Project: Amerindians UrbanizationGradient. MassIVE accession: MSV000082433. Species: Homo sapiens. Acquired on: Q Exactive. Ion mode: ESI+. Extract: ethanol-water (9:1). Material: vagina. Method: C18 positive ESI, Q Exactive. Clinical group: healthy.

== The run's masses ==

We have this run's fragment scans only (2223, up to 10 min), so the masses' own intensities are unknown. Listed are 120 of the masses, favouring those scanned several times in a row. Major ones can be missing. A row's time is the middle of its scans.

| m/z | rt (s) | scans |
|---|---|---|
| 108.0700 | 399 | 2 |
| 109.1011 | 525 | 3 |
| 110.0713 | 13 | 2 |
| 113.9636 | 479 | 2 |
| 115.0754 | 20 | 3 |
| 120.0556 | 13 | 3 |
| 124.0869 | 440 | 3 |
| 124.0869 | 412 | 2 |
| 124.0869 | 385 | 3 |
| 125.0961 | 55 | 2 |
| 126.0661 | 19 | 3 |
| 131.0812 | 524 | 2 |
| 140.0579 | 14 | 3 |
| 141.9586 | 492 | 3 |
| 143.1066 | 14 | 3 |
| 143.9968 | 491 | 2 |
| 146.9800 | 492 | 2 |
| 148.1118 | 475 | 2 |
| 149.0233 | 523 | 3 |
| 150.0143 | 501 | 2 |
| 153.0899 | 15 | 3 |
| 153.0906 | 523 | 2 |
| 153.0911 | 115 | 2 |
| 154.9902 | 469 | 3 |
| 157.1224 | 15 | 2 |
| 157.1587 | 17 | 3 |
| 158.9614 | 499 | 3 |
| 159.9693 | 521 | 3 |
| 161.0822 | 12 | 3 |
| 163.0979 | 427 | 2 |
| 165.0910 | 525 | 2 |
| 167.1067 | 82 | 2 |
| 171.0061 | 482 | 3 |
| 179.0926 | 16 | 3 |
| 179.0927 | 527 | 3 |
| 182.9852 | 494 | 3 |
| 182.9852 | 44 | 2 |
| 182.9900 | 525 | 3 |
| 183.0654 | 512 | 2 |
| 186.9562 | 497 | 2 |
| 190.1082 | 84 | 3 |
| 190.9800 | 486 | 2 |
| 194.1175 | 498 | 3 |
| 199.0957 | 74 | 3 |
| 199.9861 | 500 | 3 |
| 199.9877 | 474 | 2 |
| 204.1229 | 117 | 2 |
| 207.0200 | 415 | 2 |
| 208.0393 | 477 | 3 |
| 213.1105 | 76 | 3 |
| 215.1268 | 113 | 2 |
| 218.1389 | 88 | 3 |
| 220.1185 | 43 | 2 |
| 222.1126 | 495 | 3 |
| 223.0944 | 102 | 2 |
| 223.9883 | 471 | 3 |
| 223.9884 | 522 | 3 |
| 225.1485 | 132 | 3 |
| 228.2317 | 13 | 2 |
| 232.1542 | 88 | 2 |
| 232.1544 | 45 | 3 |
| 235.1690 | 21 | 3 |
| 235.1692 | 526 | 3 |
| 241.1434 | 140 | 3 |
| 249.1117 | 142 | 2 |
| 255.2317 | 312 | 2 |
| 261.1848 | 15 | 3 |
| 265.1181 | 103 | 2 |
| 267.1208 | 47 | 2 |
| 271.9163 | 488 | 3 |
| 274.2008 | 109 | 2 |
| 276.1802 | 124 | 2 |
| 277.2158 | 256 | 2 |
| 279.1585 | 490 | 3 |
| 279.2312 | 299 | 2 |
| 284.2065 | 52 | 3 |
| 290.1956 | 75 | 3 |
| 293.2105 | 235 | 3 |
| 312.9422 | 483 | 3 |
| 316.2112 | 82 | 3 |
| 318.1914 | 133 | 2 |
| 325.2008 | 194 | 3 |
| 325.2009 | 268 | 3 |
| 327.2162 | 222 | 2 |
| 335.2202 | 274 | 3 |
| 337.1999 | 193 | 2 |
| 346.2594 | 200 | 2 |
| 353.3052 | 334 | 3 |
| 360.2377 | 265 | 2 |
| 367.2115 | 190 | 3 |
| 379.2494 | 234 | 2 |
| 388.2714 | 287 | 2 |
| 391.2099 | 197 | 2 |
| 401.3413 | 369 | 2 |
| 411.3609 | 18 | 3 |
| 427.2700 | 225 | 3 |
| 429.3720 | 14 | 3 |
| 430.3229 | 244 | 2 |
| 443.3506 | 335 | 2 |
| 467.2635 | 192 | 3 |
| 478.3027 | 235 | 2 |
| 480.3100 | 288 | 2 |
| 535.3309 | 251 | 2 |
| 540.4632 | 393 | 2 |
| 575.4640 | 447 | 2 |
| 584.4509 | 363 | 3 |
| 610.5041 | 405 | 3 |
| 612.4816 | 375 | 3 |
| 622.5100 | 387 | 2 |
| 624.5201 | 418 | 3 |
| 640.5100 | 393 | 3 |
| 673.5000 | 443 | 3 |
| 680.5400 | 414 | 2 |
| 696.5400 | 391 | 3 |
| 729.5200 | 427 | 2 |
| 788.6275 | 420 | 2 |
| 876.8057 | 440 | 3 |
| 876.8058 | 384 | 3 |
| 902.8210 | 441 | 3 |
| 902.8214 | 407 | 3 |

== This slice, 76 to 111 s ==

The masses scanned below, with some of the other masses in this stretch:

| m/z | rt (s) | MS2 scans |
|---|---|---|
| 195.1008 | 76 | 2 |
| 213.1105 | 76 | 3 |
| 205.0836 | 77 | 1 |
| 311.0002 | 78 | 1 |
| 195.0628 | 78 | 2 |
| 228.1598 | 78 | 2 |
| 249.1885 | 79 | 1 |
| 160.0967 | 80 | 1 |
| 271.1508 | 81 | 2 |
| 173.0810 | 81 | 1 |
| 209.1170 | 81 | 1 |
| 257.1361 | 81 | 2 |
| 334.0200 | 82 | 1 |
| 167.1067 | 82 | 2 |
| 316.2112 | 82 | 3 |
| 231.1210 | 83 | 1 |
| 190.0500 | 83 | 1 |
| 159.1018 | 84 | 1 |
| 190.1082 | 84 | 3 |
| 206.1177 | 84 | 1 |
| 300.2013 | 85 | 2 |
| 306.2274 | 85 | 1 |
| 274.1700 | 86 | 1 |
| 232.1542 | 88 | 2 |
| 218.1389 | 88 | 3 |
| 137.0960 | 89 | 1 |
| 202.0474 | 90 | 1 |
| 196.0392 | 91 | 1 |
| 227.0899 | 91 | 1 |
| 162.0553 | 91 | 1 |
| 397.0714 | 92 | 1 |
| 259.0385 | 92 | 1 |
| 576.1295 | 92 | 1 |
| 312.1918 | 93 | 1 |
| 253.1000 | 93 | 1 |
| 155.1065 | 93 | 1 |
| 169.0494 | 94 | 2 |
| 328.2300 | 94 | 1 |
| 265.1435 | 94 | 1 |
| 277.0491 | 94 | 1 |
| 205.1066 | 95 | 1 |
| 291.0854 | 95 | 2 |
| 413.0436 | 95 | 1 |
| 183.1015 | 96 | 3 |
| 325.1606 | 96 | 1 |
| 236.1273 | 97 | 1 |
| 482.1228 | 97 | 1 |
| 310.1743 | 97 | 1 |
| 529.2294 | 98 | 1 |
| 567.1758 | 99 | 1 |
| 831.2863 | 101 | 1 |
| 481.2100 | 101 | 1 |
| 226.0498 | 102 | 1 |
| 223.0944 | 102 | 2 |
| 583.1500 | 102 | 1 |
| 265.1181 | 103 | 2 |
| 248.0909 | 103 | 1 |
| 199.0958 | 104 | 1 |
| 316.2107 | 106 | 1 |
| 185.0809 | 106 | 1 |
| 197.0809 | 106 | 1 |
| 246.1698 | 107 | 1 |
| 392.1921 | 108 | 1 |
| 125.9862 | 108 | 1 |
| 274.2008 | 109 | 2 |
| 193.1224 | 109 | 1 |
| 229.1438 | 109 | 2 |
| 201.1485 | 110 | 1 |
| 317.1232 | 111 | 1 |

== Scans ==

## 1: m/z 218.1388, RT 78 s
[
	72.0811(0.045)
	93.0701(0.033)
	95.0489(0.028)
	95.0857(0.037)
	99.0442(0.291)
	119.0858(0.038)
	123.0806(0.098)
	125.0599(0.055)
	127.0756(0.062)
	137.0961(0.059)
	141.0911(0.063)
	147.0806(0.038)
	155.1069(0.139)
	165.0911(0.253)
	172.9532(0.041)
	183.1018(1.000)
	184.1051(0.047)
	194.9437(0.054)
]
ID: Ion C10H20NO4+, likely [M+NH4]+ of C10H16O4; structure open. Estimated probability 0.99.
Peak formulas, by exact mass: 183.1018 = C10H15O3+ loss of H2O + NH3; 165.0911 = C10H13O2+ loss of 2 H2O + NH3; 155.1069 = C9H15O2+ loss of CH5NO2; 141.0911 = C8H13O2+ loss of C2H7NO2; 137.0961 = C9H13O+; 127.0756 = C7H11O2+ loss of C3H9NO2; 125.0599 = C7H9O2+; 99.0442 = C5H7O2+
Possible structures for C10H16O4 [M+NH4]+ (probability): 6,9-dioxo-decanoic acid, CC(=O)CCC(=O)CCCCC(=O)O (0.18); something else (0.82)

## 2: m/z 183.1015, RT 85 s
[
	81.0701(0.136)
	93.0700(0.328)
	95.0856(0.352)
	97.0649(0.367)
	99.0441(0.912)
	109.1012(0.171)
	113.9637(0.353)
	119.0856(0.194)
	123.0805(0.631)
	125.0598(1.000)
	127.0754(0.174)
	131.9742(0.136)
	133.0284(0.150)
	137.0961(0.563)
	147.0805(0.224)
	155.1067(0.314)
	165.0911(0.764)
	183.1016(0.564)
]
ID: The ion is C10H15O3+. Estimated probability 1.00.
Peak formulas, by exact mass: 183.1016 = C10H15O3+ precursor; 165.0911 = C10H13O2+ loss of H2O; 155.1067 = C9H15O2+ loss of CO; 147.0805 = C10H11O+ loss of 2 H2O; 137.0961 = C9H13O+ loss of CH2O2; 127.0754 = C7H11O2+ loss of C3H4O; 125.0598 = C7H9O2+ loss of C3H6O; 119.0856 = C9H11+ loss of CH2O2 + H2O; 109.1012 = C8H13+ loss of C2H2O3; 99.0441 = C5H7O2+ loss of C5H8O; 97.0649 = C6H9O+ loss of C4H6O2; 95.0856 = C7H11+ loss of C3H4O3; 93.0700 = C7H9+ loss of C3H6O3; 81.0701 = C6H9+

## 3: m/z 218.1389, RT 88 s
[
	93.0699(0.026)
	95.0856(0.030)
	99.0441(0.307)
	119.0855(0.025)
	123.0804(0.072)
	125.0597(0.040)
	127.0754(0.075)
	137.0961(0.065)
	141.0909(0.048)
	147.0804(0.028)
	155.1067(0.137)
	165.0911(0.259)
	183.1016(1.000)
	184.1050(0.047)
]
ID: Ion C10H20NO4+, likely [M+NH4]+ of C10H16O4; structure open. Estimated probability 0.99.
Peak formulas, by exact mass: 183.1016 = C10H15O3+ loss of H2O + NH3; 165.0911 = C10H13O2+ loss of 2 H2O + NH3; 155.1067 = C9H15O2+ loss of CH5NO2; 141.0909 = C8H13O2+ loss of C2H7NO2; 137.0961 = C9H13O+; 127.0754 = C7H11O2+ loss of C3H9NO2; 125.0597 = C7H9O2+; 99.0441 = C5H7O2+
Possible structures for C10H16O4 [M+NH4]+ (probability): 6,9-dioxo-decanoic acid, CC(=O)CCC(=O)CCCCC(=O)O (0.18); something else (0.82)

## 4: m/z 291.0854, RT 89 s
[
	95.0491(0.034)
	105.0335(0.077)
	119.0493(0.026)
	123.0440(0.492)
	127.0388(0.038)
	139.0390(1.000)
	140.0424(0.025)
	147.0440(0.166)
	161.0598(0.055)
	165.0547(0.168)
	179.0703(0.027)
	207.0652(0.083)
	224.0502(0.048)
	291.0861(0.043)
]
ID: [M+H]+ of epicatechin (C15H14O6); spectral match. OC1Cc2c(O)cc(O)cc2OC1c1ccc(O)c(O)c1 The spectrum does not separate it from 3`,4,4`,5,7-Pentahydroxyflavan (Oc1cc(O)c2c(c1)OC(c1ccc(O)c(O)c1)CC2O). (Phenylpropanoids and polyketides / Flavonoids).
Peak formulas, by exact mass: 291.0861 = C15H15O6+ precursor; 207.0652 = C11H11O4+ loss of C4H4O2; 179.0703 = C10H11O3+; 165.0547 = C9H9O3+; 161.0598 = C10H9O2+; 147.0440 = C9H7O2+; 139.0390 = C7H7O3+; 127.0388 = C6H7O3+; 123.0440 = C7H7O2+; 119.0493 = C8H7O+; 95.0491 = C6H7O+

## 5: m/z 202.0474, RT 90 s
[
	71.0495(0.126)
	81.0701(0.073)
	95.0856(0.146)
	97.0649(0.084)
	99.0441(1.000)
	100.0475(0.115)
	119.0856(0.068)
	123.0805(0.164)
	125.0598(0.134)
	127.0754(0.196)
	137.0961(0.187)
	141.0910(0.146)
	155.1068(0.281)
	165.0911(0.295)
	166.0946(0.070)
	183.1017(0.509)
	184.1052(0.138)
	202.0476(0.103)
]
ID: Unassigned.

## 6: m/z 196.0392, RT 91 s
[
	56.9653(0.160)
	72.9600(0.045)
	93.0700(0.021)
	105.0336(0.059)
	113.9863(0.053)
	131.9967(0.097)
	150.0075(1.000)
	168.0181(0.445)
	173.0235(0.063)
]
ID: Probably not a sample metabolite as such: calcium adduct ion, CaC6H10N3O2+. Estimated probability 0.55.

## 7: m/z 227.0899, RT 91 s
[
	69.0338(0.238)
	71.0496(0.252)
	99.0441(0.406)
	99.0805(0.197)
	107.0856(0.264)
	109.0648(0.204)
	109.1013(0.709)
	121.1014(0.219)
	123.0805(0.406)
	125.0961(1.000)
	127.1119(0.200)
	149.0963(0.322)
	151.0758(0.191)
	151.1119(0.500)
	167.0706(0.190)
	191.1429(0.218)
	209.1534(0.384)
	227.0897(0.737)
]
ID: Low-mass fragments fit 109.1013 C8H13+, 107.0856 C8H11+, 71.0496 C4H7O+.

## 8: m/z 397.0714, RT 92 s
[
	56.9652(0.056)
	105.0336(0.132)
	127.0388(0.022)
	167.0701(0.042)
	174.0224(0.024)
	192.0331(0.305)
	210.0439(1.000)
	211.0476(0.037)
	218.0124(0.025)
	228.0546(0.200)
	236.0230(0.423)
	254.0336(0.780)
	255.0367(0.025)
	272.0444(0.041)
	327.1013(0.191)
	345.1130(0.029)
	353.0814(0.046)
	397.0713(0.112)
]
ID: Tentative formulas, best first: C16H17N2O8S+ 0.17.

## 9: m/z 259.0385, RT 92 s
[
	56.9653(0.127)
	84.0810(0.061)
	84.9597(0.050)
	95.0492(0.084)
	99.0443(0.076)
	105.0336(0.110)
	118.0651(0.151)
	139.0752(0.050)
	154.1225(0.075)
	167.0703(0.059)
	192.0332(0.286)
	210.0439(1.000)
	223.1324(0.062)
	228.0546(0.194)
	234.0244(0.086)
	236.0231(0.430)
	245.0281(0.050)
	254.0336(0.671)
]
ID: Low-mass fragments fit 118.0651 C8H8N+, 84.0810 C5H10N+.

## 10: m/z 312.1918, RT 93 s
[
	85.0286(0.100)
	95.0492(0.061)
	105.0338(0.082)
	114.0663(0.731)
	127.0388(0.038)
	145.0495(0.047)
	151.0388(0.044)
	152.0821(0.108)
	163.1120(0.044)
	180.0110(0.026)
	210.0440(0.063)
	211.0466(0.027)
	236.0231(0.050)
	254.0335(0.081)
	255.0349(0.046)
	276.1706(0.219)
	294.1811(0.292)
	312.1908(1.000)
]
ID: C15H26N3O4+ fits the precursor's mass; [M+H]+ of C15H25N3O4. Structure not assigned.
Peak formulas, by exact mass: 312.1908 = C15H26N3O4+ precursor; 294.1811 = C15H24N3O3+ loss of H2O; 276.1706 = C15H22N3O2+ loss of 2 H2O; 163.1120 = C11H15O+; 152.0821 = C7H10N3O+; 151.0388 = C8H7O3+; 145.0495 = C6H9O4+; 127.0388 = C6H7O3+; 114.0663 = C4H8N3O+; 105.0338 = C7H5O+; 95.0492 = C6H7O+; 85.0286 = C4H5O2+

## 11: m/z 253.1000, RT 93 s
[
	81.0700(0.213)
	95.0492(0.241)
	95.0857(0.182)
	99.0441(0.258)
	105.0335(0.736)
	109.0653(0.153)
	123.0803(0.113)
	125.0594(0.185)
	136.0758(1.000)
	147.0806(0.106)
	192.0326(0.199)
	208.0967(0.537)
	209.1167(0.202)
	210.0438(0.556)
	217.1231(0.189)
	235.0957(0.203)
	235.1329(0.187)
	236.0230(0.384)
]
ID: Losses from the precursor: HCl to 217.1231. Low-mass fragments fit 109.0653 C7H9O+, 95.0857 C7H11+, 81.0700 C6H9+.

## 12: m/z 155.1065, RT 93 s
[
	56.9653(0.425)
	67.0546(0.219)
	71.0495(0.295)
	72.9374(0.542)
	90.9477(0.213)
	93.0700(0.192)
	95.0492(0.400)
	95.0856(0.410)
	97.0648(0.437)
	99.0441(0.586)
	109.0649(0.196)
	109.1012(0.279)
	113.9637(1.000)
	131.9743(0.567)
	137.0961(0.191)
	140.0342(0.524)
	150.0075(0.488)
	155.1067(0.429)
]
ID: Ion C9H15O2+, likely [M+H]+ of C9H14O2; structure open. Much of the strong signal is not assigned to this ion.

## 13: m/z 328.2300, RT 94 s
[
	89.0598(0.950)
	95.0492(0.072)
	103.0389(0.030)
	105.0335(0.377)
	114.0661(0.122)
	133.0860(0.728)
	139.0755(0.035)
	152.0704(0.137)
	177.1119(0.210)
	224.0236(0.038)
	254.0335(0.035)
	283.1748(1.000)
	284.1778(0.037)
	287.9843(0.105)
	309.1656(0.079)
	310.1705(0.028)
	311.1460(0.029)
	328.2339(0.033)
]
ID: Tentatively CCOCCOCCOCCOCCOCCOCCO (C14H30O7, [M+NH4]+). Estimated probability 0.59. Class: Organooxygen compounds.
Peak formulas, by exact mass: 328.2339 = C14H34NO7+ precursor; 283.1748 = C12H27O7+ loss of C2H7N; 177.1119 = C8H17O4+; 152.0704 = C8H10NO2+; 105.0335 = C7H5O+; 95.0492 = C6H7O+; 89.0598 = C4H9O2+
Possible structures for C14H30O7 [M+NH4]+ (probability): CCOCCOCCOCCOCCOCCOCCO (0.59); something else (0.41)

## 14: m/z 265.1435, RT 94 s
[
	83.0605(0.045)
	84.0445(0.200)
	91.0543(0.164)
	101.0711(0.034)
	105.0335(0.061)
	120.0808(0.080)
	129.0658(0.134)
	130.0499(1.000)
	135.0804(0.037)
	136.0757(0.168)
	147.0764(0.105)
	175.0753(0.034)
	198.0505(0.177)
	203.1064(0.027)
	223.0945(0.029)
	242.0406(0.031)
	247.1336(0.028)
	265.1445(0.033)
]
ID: The ion is C15H21O4+. This scan alone may not settle the call. Much of the strong signal is not assigned to this ion.

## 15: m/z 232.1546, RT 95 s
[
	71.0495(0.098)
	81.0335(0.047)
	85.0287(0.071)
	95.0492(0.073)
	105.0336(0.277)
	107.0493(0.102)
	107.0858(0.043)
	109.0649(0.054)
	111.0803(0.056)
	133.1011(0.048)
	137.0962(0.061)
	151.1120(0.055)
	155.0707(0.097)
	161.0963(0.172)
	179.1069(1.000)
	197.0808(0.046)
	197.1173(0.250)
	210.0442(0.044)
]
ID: Ion C11H22NO4+, likely [M+NH4]+ of C11H18O4; structure open. Estimated probability 0.96.
Peak formulas, by exact mass: 197.1173 = C11H17O3+ loss of H2O + NH3; 179.1069 = C11H15O2+ loss of 2 H2O + NH3; 161.0963 = C11H13O+; 155.0707 = C8H11O3+; 151.1120 = C10H15O+; 137.0962 = C9H13O+; 111.0803 = C7H11O+; 109.0649 = C7H9O+; 107.0858 = C8H11+; 107.0493 = C7H7O+; 105.0336 = C7H5O+; 95.0492 = C6H7O+; 85.0287 = C4H5O2+; 81.0335 = C5H5O+; 71.0495 = C4H7O+

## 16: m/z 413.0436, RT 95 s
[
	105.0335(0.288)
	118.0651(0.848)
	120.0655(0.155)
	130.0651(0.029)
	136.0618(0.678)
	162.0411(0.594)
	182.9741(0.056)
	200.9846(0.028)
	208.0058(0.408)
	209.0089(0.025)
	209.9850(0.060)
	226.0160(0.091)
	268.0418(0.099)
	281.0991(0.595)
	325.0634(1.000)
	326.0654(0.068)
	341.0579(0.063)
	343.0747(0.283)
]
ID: Low-mass fragments fit 120.0655 C4H10NO3+, 118.0651 C8H8N+.

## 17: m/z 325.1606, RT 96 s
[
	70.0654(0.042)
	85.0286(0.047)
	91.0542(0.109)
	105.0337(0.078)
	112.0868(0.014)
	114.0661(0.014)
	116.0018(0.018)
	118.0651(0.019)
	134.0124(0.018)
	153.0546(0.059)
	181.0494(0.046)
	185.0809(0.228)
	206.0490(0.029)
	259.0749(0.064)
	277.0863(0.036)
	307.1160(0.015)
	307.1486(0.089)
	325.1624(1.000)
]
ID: Tentative formulas, best first: C12H25N2O8+ 0.72. The first would be C12H24N2O8 as [M+H]+. If C12H25N2O8+: fragment formulas: 307.1486 C12H23N2O7+, 185.0809 C9H13O4+, 181.0494 C9H9O4+, 153.0546 C8H9O3+, 118.0651 C8H8N+, 105.0337 C7H5O+, 91.0542 C7H7+, 85.0286 C4H5O2+, 70.0654 C4H8N+.

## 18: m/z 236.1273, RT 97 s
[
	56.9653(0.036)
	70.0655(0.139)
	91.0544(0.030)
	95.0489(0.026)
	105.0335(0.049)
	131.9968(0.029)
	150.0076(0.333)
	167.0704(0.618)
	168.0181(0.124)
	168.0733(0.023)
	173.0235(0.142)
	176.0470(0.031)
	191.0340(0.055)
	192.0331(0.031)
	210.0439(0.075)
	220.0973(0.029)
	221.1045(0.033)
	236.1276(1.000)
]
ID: Ion formula probably C13H18NO3+. This scan alone may not settle the call. Estimated probability 0.86.
Peak formulas, by exact mass: 236.1276 = C13H18NO3+ precursor; 220.0973 = C12H14NO3+ loss of CH4; 167.0704 = C9H11O3+ loss of C4H7N; 105.0335 = C7H5O+; 95.0489 = C6H7O+; 91.0544 = C7H7+; 70.0655 = C4H8N+

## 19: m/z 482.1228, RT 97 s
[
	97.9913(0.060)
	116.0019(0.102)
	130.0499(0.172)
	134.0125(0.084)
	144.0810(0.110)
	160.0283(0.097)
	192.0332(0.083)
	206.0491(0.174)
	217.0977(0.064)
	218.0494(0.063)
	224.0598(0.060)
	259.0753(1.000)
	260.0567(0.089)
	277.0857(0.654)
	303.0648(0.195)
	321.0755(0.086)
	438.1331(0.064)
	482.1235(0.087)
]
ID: Low-mass fragments fit 144.0810 C10H10N+, 130.0499 C5H8NO3+. Tentative formulas, best first: C21H25NO10P+ 0.16.

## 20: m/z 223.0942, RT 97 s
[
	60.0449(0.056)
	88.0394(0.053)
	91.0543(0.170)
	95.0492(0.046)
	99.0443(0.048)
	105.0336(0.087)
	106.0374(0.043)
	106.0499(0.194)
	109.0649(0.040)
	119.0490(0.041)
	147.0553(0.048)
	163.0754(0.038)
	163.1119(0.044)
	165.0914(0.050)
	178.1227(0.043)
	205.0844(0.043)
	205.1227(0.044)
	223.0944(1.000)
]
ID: Ion C10H16NaO4+, likely [M+Na]+ of C10H16O4; structure open. This scan alone may not settle the call. Estimated probability 0.76.
Peak formulas, by exact mass: 223.0944 = C10H16NaO4+ precursor; 205.0844 = C10H14NaO3+ loss of H2O; 165.0914 = C10H13O2+; 163.0754 = C10H11O2+; 119.0490 = C8H7O+; 109.0649 = C7H9O+; 105.0336 = C7H5O+; 99.0443 = C5H7O2+; 95.0492 = C6H7O+; 91.0543 = C7H7+

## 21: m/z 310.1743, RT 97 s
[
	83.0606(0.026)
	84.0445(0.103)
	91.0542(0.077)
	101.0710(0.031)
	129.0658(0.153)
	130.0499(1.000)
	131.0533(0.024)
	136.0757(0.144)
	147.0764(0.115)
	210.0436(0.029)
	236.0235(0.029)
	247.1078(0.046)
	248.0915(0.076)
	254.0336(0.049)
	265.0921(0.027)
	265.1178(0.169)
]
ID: Ion formula probably C15H24N3O4+. Estimated probability 0.89. Class: Carboxylic acids and derivatives.
Peak formulas, by exact mass: 265.1178 = C13H17N2O4+ loss of C2H7N; 247.1078 = C13H15N2O3+; 147.0764 = C5H11N2O3+; 136.0757 = C8H10NO+; 130.0499 = C5H8NO3+; 129.0658 = C5H9N2O2+; 91.0542 = C7H7+; 84.0445 = C4H6NO+

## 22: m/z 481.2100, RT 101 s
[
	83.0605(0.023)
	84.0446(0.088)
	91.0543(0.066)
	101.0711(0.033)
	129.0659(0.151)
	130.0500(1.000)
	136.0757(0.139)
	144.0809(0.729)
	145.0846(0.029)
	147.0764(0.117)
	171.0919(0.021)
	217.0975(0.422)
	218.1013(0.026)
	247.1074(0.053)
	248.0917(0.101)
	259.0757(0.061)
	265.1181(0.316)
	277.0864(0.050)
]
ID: Low-mass fragments fit 147.0764 C5H11N2O3+, 144.0809 C10H10N+, 130.0500 C5H8NO3+, 91.0543 C7H7+, 84.0446 C4H6NO+.

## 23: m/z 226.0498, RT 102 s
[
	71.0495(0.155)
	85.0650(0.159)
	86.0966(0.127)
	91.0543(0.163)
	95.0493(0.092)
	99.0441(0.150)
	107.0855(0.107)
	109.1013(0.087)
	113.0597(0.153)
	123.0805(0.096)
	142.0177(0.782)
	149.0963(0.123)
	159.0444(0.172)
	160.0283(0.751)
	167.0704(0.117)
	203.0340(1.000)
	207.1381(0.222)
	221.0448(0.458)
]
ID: Low-mass fragments fit 86.0966 C5H12N+.

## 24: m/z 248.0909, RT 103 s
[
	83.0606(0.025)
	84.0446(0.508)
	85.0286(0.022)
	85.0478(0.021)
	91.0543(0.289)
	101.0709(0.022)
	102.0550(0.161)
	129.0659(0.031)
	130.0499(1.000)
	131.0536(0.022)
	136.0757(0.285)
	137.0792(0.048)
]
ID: [M+H-H2O]+ of C13H15NO5; a weak lead is N-Phenylacetylglutamic acid, O=C(O)CCC(NC(=O)Cc1ccccc1)C(=O)O or something close to it. Estimated probability 0.63. Class: Carboxylic acids and derivatives.
Peak formulas, by exact mass: 136.0757 = C8H10NO+; 130.0499 = C5H8NO3+; 102.0550 = C4H8NO2+; 91.0543 = C7H7+; 84.0446 = C4H6NO+
Possible structures for C13H15NO5 [M+H-H2O]+ (probability): N-Phenylacetylglutamic acid, O=C(O)CCC(NC(=O)Cc1ccccc1)C(=O)O (0.45); something else (0.55)

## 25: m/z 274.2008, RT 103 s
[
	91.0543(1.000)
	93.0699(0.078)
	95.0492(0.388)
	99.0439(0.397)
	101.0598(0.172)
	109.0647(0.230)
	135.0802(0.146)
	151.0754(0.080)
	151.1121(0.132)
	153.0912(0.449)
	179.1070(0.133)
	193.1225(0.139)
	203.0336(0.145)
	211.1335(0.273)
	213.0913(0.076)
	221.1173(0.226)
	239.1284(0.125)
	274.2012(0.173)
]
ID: Ion formula probably C14H28NO4+. This scan alone may not settle the call. Estimated probability 0.90.
Peak formulas, by exact mass: 274.2012 = C14H28NO4+ precursor; 211.1335 = C12H19O3+; 193.1225 = C12H17O2+; 179.1070 = C11H15O2+; 135.0802 = C9H11O+; 109.0647 = C7H9O+; 101.0598 = C5H9O2+; 99.0439 = C5H7O2+; 95.0492 = C6H7O+; 93.0699 = C7H9+; 91.0543 = C7H7+

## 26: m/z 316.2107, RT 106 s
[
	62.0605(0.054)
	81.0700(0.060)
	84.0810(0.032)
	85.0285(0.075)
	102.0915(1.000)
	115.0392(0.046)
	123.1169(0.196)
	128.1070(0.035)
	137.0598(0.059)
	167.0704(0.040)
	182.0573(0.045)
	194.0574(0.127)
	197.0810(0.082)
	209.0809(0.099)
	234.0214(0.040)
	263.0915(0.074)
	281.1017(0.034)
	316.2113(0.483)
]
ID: Ion C16H30NO5+, likely [M+H]+ of C16H29NO5; structure open. This scan alone may not settle the call. Estimated probability 0.91.
Peak formulas, by exact mass: 316.2113 = C16H30NO5+ precursor; 137.0598 = C8H9O2+; 123.1169 = C9H15+; 115.0392 = C5H7O3+; 102.0915 = C5H12NO+; 85.0285 = C4H5O2+; 81.0700 = C6H9+; 62.0605 = C2H8NO+
Possible structures for C16H29NO5 [M+H]+ (probability): COC(=O)CCC(=O)OCCN1C(C)(C)CC(O)CC1(C)C (0.40); C=C(CC(=O)OC)OOCCN1C(C)(C)CC(O)CC1(C)C (0.04); something else (0.56)

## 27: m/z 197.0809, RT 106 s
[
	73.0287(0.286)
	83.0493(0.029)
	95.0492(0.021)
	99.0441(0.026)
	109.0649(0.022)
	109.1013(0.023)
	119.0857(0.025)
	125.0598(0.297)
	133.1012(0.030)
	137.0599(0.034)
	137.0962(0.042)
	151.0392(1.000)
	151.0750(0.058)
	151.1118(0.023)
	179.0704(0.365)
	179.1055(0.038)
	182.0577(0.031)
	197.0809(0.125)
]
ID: Tentatively beta-Hydroxypropiovanillone, COc1cc(C(=O)CCO)ccc1O (C10H12O4, [M+H]+). Estimated probability 0.57. Class: Organooxygen compounds.
Peak formulas, by exact mass: 197.0809 = C10H13O4+ precursor; 179.0704 = C10H11O3+ loss of H2O; 151.0750 = C9H11O2+ loss of CH2O2; 151.0392 = C8H7O3+ loss of C2H6O; 125.0598 = C7H9O2+ loss of C3H4O2; 73.0287 = C3H5O2+
Possible structures for C10H12O4 [M+H]+ (probability): beta-Hydroxypropiovanillone, COc1cc(C(=O)CCO)ccc1O (0.57); 3-hydroxy-1-(3-hydroxy-4-methoxyphenyl)propan-1-one, COc1ccc(C(=O)CCO)cc1O (0.03); something else (0.40)

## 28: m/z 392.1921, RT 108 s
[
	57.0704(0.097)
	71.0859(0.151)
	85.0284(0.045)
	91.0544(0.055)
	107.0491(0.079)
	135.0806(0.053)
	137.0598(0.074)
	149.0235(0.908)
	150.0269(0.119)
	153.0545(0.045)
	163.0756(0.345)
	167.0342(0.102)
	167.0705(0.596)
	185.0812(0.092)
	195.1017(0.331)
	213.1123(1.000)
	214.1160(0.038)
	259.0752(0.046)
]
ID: [M+NH4]+ of C17H26O9; a weak lead is Dihydrosyringin, COc1cc(CCCO)cc(OC)c1OC1OC(CO)C(O)C(O)C1O or something close to it. Estimated probability 0.61. Class: Organooxygen compounds.
Peak formulas, by exact mass: 213.1123 = C11H17O4+; 195.1017 = C11H15O3+; 185.0812 = C9H13O4+; 167.0705 = C9H11O3+; 167.0342 = C8H7O4+; 163.0756 = C10H11O2+; 153.0545 = C8H9O3+; 149.0235 = C8H5O3+; 137.0598 = C8H9O2+; 135.0806 = C9H11O+; 107.0491 = C7H7O+; 91.0544 = C7H7+; 85.0284 = C4H5O2+; 71.0859 = C5H11+; 57.0704 = C4H9+

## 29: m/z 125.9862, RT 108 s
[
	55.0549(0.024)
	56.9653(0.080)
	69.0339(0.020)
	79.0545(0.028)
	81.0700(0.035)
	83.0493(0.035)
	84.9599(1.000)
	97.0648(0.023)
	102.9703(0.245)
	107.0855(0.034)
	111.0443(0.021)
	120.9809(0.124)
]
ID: Probably not a sample metabolite as such: calcium adduct ion, CaC3H4NO2+. Estimated probability 0.65.

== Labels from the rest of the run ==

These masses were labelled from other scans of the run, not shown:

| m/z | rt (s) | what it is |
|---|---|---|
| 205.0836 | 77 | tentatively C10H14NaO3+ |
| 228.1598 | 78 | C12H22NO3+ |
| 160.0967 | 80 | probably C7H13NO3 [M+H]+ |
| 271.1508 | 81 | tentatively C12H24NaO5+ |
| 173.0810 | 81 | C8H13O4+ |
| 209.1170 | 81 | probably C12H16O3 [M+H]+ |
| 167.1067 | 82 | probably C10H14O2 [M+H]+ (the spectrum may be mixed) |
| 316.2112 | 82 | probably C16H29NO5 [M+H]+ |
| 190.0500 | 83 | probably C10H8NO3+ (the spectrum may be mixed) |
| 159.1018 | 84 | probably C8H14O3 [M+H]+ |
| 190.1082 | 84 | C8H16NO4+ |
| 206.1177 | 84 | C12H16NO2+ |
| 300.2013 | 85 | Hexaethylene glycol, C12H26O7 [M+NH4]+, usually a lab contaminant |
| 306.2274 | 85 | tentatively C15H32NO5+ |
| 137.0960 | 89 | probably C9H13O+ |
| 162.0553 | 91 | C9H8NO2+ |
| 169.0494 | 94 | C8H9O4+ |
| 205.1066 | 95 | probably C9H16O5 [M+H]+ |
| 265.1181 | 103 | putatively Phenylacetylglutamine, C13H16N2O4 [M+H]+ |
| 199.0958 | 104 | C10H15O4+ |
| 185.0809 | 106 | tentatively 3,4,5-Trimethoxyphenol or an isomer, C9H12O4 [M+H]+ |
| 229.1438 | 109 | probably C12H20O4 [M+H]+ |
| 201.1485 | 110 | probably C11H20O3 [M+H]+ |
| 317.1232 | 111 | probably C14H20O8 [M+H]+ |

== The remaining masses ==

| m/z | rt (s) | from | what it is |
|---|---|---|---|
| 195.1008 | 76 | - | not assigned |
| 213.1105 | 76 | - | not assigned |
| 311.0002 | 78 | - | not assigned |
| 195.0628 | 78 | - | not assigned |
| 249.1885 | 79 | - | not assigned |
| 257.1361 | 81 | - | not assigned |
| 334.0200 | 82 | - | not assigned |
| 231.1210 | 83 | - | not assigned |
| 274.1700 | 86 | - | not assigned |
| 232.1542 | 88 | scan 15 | probably C11H18O4 [M+NH4]+ |
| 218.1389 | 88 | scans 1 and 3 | probably C10H16O4 [M+NH4]+ |
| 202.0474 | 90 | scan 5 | not assigned |
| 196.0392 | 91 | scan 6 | probably a calcium adduct ion |
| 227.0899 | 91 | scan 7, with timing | probably [M+Na]+ of the molecule that gives 205.1066 (C9H16O5) |
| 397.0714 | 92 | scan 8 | not assigned |
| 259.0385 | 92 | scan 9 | not assigned |
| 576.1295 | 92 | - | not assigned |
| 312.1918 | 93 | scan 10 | probably C15H25N3O4 [M+H]+ |
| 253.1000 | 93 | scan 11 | not assigned |
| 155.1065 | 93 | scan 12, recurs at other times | probably C9H14O2 [M+H]+ (the spectrum may be mixed) (perhaps background, or a peak's tail) |
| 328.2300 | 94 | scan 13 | tentatively CCOCCOCCOCCOCCOCCOCCO, C14H30O7 [M+NH4]+, usually a lab contaminant |
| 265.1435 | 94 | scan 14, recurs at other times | probably C15H21O4+ (the spectrum may be mixed) (perhaps background, or a peak's tail) |
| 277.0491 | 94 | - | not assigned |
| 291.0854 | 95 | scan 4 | putatively epicatechin or an isomer, C15H14O6 [M+H]+ |
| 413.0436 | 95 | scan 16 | not assigned |
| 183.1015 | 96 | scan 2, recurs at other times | C10H15O3+ (perhaps background, or a peak's tail) |
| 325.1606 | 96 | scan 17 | not assigned |
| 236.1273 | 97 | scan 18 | tentatively C13H18NO3+ |
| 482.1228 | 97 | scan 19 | not assigned |
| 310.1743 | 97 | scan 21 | tentatively C15H24N3O4+ |
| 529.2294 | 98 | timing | probably [2M+H]+ of the molecule that gives 265.1181 (putatively Phenylacetylglutamine) |
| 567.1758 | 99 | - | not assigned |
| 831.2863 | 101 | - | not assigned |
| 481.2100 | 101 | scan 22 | not assigned |
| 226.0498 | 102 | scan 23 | not assigned |
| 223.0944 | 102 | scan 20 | probably C10H16O4 [M+Na]+ |
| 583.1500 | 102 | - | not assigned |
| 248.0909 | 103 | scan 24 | tentatively N-Phenylacetylglutamic acid or an isomer, C13H15NO5 [M+H-H2O]+ |
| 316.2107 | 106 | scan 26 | probably C16H29NO5 [M+H]+ |
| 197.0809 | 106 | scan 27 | tentatively beta-Hydroxypropiovanillone, C10H12O4 [M+H]+ |
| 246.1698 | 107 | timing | probably [M+NH4]+ of the molecule that gives 229.1438 (C12H20O4) |
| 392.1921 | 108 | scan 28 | tentatively Dihydrosyringin or an isomer, C17H26O9 [M+NH4]+ |
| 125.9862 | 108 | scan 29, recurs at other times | probably a calcium adduct ion (perhaps background, or a peak's tail) |
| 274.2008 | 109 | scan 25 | tentatively C14H28NO4+ |
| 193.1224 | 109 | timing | probably [M+H-2H2O]+ of the molecule that gives 229.1438 (C12H20O4) |

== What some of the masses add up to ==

- At 95 s, 2 masses probably come from one molecule, C9H16O5: 205.1066 [M+H]+ and 227.0899 [M+Na]+.
- At 103 s, 2 masses probably come from one molecule, putatively Phenylacetylglutamine (C13H16N2O4): 265.1181 [M+H]+ and 529.2294 [2M+H]+.
- At 109 s, 3 masses probably come from one molecule, C12H20O4: 229.1438 [M+H]+, 246.1698 [M+NH4]+ and 193.1224 [M+H-2H2O]+.